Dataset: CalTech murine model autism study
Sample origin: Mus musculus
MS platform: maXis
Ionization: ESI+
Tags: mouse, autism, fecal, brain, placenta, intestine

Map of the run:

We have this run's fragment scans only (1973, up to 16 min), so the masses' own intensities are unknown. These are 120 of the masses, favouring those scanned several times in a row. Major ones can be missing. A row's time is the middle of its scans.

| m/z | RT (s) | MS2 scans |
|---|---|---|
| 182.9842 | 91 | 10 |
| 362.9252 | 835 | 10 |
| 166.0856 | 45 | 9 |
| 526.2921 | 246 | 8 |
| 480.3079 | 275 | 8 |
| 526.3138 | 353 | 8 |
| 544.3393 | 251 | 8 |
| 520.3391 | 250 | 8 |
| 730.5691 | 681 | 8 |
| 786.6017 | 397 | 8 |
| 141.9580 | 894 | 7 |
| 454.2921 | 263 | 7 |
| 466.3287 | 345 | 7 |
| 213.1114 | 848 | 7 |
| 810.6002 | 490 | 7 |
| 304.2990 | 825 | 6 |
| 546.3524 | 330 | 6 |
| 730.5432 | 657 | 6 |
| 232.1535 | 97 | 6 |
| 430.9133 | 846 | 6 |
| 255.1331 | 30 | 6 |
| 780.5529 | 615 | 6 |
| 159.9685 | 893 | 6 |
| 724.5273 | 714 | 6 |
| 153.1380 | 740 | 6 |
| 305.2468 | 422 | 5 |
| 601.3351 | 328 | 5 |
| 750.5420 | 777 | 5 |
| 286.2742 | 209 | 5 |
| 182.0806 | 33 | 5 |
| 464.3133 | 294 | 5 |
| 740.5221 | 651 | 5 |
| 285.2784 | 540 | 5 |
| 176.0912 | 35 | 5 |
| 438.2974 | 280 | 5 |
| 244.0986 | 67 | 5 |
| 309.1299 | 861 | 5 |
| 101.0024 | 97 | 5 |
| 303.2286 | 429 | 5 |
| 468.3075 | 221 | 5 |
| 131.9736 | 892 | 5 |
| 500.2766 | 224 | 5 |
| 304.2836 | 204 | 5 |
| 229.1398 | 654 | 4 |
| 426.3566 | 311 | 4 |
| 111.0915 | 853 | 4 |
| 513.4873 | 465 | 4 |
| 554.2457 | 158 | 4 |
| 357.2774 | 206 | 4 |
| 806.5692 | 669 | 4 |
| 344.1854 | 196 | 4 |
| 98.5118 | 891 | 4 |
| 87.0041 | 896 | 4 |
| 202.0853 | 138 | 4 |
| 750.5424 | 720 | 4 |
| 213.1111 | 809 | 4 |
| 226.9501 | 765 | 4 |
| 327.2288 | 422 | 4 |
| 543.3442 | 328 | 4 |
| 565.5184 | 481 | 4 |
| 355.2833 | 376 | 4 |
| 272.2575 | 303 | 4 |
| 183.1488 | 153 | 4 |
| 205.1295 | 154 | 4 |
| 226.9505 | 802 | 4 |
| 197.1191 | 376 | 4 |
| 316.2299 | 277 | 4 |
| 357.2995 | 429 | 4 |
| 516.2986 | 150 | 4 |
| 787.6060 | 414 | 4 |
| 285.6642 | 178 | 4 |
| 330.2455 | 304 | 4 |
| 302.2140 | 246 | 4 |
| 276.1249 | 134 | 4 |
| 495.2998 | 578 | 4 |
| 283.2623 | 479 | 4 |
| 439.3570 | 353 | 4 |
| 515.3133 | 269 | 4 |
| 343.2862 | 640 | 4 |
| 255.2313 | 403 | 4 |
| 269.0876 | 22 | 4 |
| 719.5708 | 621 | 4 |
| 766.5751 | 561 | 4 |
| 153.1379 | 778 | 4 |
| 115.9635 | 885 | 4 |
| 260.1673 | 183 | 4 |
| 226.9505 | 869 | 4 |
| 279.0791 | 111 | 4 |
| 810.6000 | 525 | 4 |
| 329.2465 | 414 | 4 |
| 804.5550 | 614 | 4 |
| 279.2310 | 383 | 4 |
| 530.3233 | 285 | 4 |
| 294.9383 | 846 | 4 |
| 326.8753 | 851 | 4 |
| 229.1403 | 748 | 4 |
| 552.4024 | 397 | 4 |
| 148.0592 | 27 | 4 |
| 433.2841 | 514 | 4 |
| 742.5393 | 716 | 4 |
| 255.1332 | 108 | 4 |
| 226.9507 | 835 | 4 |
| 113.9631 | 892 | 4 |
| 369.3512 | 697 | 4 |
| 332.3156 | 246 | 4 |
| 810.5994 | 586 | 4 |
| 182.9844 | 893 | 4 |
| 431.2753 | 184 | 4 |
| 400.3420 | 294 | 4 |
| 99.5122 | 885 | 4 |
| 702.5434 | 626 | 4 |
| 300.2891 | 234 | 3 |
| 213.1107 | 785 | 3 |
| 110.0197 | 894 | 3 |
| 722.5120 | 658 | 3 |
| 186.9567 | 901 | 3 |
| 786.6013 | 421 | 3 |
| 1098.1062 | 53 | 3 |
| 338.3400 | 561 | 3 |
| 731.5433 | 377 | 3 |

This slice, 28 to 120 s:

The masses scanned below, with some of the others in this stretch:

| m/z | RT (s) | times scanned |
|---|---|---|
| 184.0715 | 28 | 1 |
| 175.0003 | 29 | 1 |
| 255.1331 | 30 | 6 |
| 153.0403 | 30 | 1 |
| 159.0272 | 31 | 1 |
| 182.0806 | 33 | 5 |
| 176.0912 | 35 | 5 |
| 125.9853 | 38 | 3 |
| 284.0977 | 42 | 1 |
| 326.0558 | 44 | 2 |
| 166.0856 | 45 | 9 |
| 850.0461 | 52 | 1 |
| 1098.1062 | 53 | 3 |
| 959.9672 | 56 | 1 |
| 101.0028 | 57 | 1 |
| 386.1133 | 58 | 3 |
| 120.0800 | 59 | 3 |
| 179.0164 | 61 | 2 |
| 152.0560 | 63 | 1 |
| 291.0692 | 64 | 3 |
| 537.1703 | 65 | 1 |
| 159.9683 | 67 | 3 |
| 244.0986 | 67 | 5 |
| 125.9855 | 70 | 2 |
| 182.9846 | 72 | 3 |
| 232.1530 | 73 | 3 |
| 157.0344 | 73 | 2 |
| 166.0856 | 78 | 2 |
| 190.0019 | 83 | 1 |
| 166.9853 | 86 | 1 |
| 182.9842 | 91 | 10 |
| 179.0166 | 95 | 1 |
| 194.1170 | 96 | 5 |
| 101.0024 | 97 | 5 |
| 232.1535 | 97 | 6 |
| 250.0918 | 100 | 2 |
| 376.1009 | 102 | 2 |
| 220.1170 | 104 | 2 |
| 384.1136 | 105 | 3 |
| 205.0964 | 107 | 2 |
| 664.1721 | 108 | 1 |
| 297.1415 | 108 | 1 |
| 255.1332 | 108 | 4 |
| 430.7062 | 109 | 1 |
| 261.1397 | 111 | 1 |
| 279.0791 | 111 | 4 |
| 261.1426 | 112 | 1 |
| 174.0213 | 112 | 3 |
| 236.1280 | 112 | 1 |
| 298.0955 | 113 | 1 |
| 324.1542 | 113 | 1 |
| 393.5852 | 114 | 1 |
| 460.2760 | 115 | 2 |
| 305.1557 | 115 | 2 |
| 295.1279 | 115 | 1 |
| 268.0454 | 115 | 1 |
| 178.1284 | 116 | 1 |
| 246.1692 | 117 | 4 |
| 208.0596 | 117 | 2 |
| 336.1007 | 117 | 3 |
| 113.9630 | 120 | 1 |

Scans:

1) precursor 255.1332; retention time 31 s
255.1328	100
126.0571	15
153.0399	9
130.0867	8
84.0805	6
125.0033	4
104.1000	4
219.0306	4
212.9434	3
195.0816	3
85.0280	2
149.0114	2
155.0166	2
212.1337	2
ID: Ion formula probably C12H19N2O4+. This scan alone may not settle the call.

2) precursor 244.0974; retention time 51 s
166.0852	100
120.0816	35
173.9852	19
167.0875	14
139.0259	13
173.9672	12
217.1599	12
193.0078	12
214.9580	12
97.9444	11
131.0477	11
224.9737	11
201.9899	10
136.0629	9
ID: Fragments with one fitting formula: 120.0816 C8H10N+. Possible markers: 120.0816 (phenylalanine immonium). Ranked ion formulas (unconfirmed): C14H14NO3+, score 0.32. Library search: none.

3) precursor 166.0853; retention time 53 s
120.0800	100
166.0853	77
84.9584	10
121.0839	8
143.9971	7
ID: Precursor loses CH2O2 to 120.0800. Ion C9H12NO2+, likely [M+H]+ of C9H11NO2; structure open. This scan alone may not settle the call. (p = 0.80).
Ranked candidates: Phenylalanine, NC(Cc1ccccc1)C(=O)O as [M+H]+: 24% | Cinnamic acid, O=C(O)C=Cc1ccccc1 as [M+NH4]+: 4% | other: 72%

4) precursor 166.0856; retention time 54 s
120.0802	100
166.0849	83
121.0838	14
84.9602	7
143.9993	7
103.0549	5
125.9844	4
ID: Precursor loses CH2O2 to 120.0802. Ion formula probably C9H12NO2+. This scan alone may not settle the call. (p = 0.85).
Ranked candidates: Cinnamic acid, O=C(O)C=Cc1ccccc1 as [M+NH4]+: 21% | Phenylalanine, NC(Cc1ccccc1)C(=O)O as [M+H]+: 5% | other: 74%

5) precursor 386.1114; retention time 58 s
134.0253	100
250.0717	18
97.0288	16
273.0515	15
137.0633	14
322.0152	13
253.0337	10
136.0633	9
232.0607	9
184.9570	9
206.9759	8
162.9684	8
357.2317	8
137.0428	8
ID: Assigned product ions: 162.9684 C4H3O5S+, 137.0633 C5H13O2S+, 97.0288 C5H5O2+. Likely NC(CCSCC1OC(n2cnc3c(O)ncnc32)C(O)C1O)C(=O)O (C14H19N5O6S, [M+H]+). (p = 0.82). Class: 5'-deoxyribonucleosides.
Ranked candidates for C14H19N5O6S [M+H]+: NC(CCSCC1OC(n2cnc3c(O)ncnc32)C(O)C1O)C(=O)O: 82% | other: 18%

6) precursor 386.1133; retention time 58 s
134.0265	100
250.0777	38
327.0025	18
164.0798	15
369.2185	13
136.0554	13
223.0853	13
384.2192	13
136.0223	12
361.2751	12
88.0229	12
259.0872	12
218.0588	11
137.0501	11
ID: Fragment formulas: 250.0777 C6H12N5O6+, 134.0265 C4H8NO2S+. Likely NC(CCSCC1OC(n2cnc3c(O)ncnc32)C(O)C1O)C(=O)O (C14H19N5O6S, [M+H]+). (p = 0.72).
Ranked candidates for C14H19N5O6S [M+H]+: NC(CCSCC1OC(n2cnc3c(O)ncnc32)C(O)C1O)C(=O)O: 72% | other: 28%

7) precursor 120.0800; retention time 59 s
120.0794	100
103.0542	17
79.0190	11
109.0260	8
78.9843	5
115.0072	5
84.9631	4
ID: Precursor loses NH3 to 103.0542. Ion formula probably C8H10N+.

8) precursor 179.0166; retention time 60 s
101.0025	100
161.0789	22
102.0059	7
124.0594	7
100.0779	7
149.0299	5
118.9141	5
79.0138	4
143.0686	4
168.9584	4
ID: Ion formula probably C4H12NaO2S2+. This scan alone may not settle the call. (p = 0.72)

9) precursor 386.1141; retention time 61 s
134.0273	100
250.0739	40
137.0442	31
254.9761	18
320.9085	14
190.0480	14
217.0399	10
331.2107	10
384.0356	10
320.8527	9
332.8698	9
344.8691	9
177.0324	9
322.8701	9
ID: Tentatively NC(CCSCC1OC(n2cnc3c(O)ncnc32)C(O)C1O)C(=O)O (C14H19N5O6S, [M+H]+). (p = 0.68).
Ranked candidates for C14H19N5O6S [M+H]+: NC(CCSCC1OC(n2cnc3c(O)ncnc32)C(O)C1O)C(=O)O: 68% | other: 32%

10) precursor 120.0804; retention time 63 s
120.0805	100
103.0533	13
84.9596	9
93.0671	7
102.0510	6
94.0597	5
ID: Precursor loses NH3 to 103.0533. Ion formula C8H10N+; adduct and structure open.

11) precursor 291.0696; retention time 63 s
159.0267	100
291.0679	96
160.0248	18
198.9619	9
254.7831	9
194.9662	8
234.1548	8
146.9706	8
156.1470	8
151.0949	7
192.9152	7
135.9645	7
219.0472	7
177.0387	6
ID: Precursor loses C5H8O4 to 159.0267. Likely Inosine, O=c1nc[nH]c2c1ncn2C1OC(CO)C(O)C1O (C10H12N4O5, [M+Na]+). (p = 0.85) Class: Purine nucleosides. This ion alone may not settle the call.

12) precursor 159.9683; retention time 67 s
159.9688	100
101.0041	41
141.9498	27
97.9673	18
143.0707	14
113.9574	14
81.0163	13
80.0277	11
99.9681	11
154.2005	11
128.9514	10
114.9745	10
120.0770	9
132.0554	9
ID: Ion formula probably C4H2NO4S+. This scan alone may not settle the call.

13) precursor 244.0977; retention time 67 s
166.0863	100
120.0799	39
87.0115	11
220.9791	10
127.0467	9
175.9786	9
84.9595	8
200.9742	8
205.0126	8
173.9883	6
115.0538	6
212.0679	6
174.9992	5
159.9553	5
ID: Ranked ion formulas (unconfirmed): C14H14NO3+, score 0.81. If right, neutral C14H13NO3, [M+H]+. If C14H14NO3+: assigned ions: 120.0799 C8H10N+, 115.0538 C9H7+. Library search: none.

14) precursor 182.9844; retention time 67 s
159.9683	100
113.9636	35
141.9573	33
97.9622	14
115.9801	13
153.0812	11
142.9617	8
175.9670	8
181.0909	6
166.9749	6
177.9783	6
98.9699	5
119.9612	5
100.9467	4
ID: Likely inorganic or metal-containing ion. (p = 0.80)

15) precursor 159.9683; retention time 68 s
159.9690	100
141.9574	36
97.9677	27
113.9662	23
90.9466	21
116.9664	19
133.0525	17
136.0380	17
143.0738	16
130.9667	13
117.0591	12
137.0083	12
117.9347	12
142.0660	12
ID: Precursor loses H2O to 141.9574. Ion formula probably C4H2NO4S+. This scan alone may not settle the call.

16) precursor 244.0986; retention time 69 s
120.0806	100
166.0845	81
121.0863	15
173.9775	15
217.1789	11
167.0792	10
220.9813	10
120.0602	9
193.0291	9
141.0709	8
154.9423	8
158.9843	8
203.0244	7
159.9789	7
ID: Fragments with one fitting formula: 120.0806 C8H10N+. Possible markers: 120.0806 (phenylalanine immonium). Ranked ion formulas (unconfirmed): C14H14NO3+, score 0.18. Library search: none.

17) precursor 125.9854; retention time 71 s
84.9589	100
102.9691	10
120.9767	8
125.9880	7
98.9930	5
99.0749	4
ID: Likely calcium adduct ion: CaC3H4NO2+. (p = 0.89)

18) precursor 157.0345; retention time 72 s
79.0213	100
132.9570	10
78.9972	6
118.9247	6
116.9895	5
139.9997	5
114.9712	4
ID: Ion formula C4H13O2S2+; adduct and structure open. This scan alone may not settle the call. (p = 0.91)

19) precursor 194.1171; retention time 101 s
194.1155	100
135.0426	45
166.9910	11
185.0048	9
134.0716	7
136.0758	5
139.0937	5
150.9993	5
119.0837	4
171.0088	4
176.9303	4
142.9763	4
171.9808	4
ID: Peaks explained: 136.0758 C8H10NO+, 135.0426 C8H7O2+. Ion C11H16NO2+, likely [M+H]+ of C11H15NO2; structure open. (p = 0.96).
Ranked candidates for C11H15NO2 [M+H]+: 1,3-Benzodioxolylbutanamine, CCC(N)Cc1ccc2c(c1)OCO2: 11% | CC(N)CCc1ccc2cc1OCO2: 4% | other: 85%

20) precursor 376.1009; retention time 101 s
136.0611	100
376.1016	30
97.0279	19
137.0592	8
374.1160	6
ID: Ion C12H19N5O7P+, likely [M+H]+ of C12H18N5O7P; structure open. (p = 0.91).
Ranked candidates for C12H18N5O7P [M+H]+: CCOP(=O)(O)OCC1OC(n2cnc3c(N)ncnc32)C(O)C1O: 26% | other: 74%

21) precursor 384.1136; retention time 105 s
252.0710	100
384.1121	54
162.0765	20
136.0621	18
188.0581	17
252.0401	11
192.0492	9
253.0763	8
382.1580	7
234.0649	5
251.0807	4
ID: Peaks explained: 192.0492 C6H10NO6+, 136.0621 C5H6N5+. Formula C14H17N5O8, ion [M+H]+. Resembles S-N6-succinyladenosine (O=C(O)CC(Nc1ncnc2c1ncn2C1OC(CO)C(O)C1O)C(=O)O) but not peak for peak; possibly an isomer. Belongs to Nucleosides, nucleotides, and analogues / Purine nucleosides.

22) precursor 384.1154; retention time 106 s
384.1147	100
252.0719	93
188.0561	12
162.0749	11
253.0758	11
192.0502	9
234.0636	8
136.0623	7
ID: Diagnostic: 136.0623 protonated adenine. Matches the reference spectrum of S-N6-succinyladenosine. Formula C14H17N5O8, ion [M+H]+, structure O=C(O)CC(Nc1ncnc2c1ncn2C1OC(CO)C(O)C1O)C(=O)O.

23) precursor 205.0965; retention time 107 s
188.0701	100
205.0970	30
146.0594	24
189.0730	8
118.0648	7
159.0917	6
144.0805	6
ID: Fragment formulas: 188.0701 C11H10NO2+, 146.0594 C9H8NO+, 118.0648 C8H8N+. Tryptophan, C11H12N2O2, [M+H]+, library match (level 2). SMILES NC(Cc1c[nH]c2ccccc12)C(=O)O Ambiguous: O=C(O)CNCc1c[nH]c2ccccc12 fits too.

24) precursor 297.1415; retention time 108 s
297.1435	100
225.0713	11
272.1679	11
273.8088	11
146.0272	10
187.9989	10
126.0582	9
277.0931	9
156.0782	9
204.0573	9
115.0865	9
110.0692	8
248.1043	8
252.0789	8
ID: Ion formula probably C12H22N2NaO5+. This ion alone may not settle the call.

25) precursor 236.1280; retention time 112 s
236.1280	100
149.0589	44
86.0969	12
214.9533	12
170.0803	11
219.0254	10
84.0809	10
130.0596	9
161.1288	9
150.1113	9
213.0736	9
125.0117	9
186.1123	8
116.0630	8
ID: Fragments: 186.1123 C9H16NO3+, 170.0803 C8H12NO3+, 149.0589 C9H9O2+, 86.0969 C5H12N+, 84.0809 C5H10N+. Ion formula probably C13H18NO3+.

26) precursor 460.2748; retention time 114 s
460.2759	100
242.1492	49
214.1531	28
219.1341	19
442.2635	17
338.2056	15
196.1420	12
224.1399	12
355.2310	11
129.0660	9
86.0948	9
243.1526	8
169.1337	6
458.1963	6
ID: Ion C20H38N5O7+, likely [M+H]+ of C20H37N5O7; structure open. (p = 0.95)

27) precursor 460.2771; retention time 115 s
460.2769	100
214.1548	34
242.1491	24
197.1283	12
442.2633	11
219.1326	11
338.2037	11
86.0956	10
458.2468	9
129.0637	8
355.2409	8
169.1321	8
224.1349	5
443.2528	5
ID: Fragments: 442.2633 C20H36N5O6+, 242.1491 C11H20N3O3+, 219.1326 C9H19N2O4+, 214.1548 C10H20N3O2+, 197.1283 C10H17N2O2+, 86.0956 C5H12N+. Ion C20H38N5O7+, likely [M+H]+ of C20H37N5O7; structure open. (p = 0.95)

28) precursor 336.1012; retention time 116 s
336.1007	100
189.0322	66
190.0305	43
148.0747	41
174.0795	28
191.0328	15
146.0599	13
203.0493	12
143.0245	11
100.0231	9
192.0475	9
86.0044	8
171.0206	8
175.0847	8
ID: Fragments: 203.0493 C7H11N2O3S+, 190.0305 C10H8NOS+, 148.0747 C9H10NO+, 146.0599 C9H8NO+. Ion C15H18N3O4S+, likely [M+H]+ of C15H17N3O4S; structure open. (p = 0.90).
Ranked candidates for C15H17N3O4S [M+H]+: O=C(O)CNC(=O)C1CSC(Cc2c[nH]c3ccc(O)cc23)N1 (in silico): 23% | other: 77%

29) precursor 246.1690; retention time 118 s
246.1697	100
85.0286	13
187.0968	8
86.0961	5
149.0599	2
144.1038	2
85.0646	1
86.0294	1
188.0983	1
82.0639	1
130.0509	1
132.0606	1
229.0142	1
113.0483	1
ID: Ion formula C12H24NO4+; adduct and structure open. (p = 0.99)

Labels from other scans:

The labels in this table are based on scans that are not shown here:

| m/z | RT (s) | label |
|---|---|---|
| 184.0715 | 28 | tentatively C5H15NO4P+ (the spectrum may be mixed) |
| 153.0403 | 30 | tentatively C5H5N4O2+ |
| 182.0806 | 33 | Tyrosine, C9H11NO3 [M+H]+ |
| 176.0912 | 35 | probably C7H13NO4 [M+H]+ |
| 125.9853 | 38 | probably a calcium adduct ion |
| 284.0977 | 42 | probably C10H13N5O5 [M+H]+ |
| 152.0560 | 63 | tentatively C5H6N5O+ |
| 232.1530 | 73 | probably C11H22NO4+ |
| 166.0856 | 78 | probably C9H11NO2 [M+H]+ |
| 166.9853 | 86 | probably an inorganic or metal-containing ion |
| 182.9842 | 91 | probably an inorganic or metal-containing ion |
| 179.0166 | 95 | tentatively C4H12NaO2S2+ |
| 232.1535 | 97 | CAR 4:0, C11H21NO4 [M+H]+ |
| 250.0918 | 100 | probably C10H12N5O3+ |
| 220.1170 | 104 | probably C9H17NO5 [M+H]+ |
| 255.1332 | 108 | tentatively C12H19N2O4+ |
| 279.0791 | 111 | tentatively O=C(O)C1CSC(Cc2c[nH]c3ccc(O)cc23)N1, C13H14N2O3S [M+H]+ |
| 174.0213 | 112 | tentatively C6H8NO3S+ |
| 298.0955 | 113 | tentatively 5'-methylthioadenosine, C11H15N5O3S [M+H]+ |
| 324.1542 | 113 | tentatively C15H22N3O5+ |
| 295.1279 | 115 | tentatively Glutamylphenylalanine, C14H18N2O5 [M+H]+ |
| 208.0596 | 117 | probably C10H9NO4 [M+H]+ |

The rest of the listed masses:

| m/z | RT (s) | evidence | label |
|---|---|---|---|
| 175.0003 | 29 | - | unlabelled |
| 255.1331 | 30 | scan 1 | tentatively C12H19N2O4+ |
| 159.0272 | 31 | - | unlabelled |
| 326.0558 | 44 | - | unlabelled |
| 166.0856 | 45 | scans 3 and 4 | probably C9H11NO2 [M+H]+ |
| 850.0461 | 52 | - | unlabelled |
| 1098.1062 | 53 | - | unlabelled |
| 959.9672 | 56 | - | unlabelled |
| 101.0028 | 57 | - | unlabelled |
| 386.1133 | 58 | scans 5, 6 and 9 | likely NC(CCSCC1OC(n2cnc3c(O)ncnc32)C(O)C1O)C(=O)O, C14H19N5O6S [M+H]+ |
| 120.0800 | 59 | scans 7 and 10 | tentatively C8H10N+ |
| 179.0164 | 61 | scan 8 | tentatively C4H12NaO2S2+ |
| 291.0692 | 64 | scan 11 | likely Inosine, C10H12N4O5 [M+Na]+ |
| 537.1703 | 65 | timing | probably [2M+H]+ of the molecule that gives 291.0692 (likely Inosine) |
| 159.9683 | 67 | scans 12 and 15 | tentatively C4H2NO4S+ |
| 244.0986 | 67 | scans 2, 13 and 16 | unlabelled |
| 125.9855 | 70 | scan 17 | probably a calcium adduct ion |
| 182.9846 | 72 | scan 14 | probably an inorganic or metal-containing ion |
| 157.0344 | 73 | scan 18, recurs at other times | probably C4H13O2S2+ (perhaps background, or a peak's tail) |
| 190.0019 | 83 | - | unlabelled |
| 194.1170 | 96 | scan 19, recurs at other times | probably C11H15NO2 [M+H]+ (perhaps background, or a peak's tail) |
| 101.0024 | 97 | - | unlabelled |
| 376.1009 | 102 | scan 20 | probably C12H18N5O7P [M+H]+ |
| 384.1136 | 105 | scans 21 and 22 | putatively S-N6-succinyladenosine, C14H17N5O8 [M+H]+ |
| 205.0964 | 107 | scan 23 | putatively Tryptophan or an isomer, C11H12N2O2 [M+H]+ |
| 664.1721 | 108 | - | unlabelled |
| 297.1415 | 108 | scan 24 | tentatively C12H22N2NaO5+ |
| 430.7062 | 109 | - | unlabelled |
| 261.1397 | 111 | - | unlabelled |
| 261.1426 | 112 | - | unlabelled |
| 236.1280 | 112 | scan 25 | tentatively C13H18NO3+ |
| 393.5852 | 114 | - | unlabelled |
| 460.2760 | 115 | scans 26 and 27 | probably C20H37N5O7 [M+H]+ |
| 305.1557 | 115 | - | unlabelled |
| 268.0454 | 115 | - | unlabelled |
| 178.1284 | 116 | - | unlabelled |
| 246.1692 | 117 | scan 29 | C12H24NO4+ |
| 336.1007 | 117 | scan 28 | probably C15H17N3O4S [M+H]+ |
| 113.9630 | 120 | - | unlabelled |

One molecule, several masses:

- At 64 s, 2 masses probably come from one molecule, likely Inosine (C10H12N4O5): 291.0692 [M+Na]+ and 537.1703 [2M+H]+.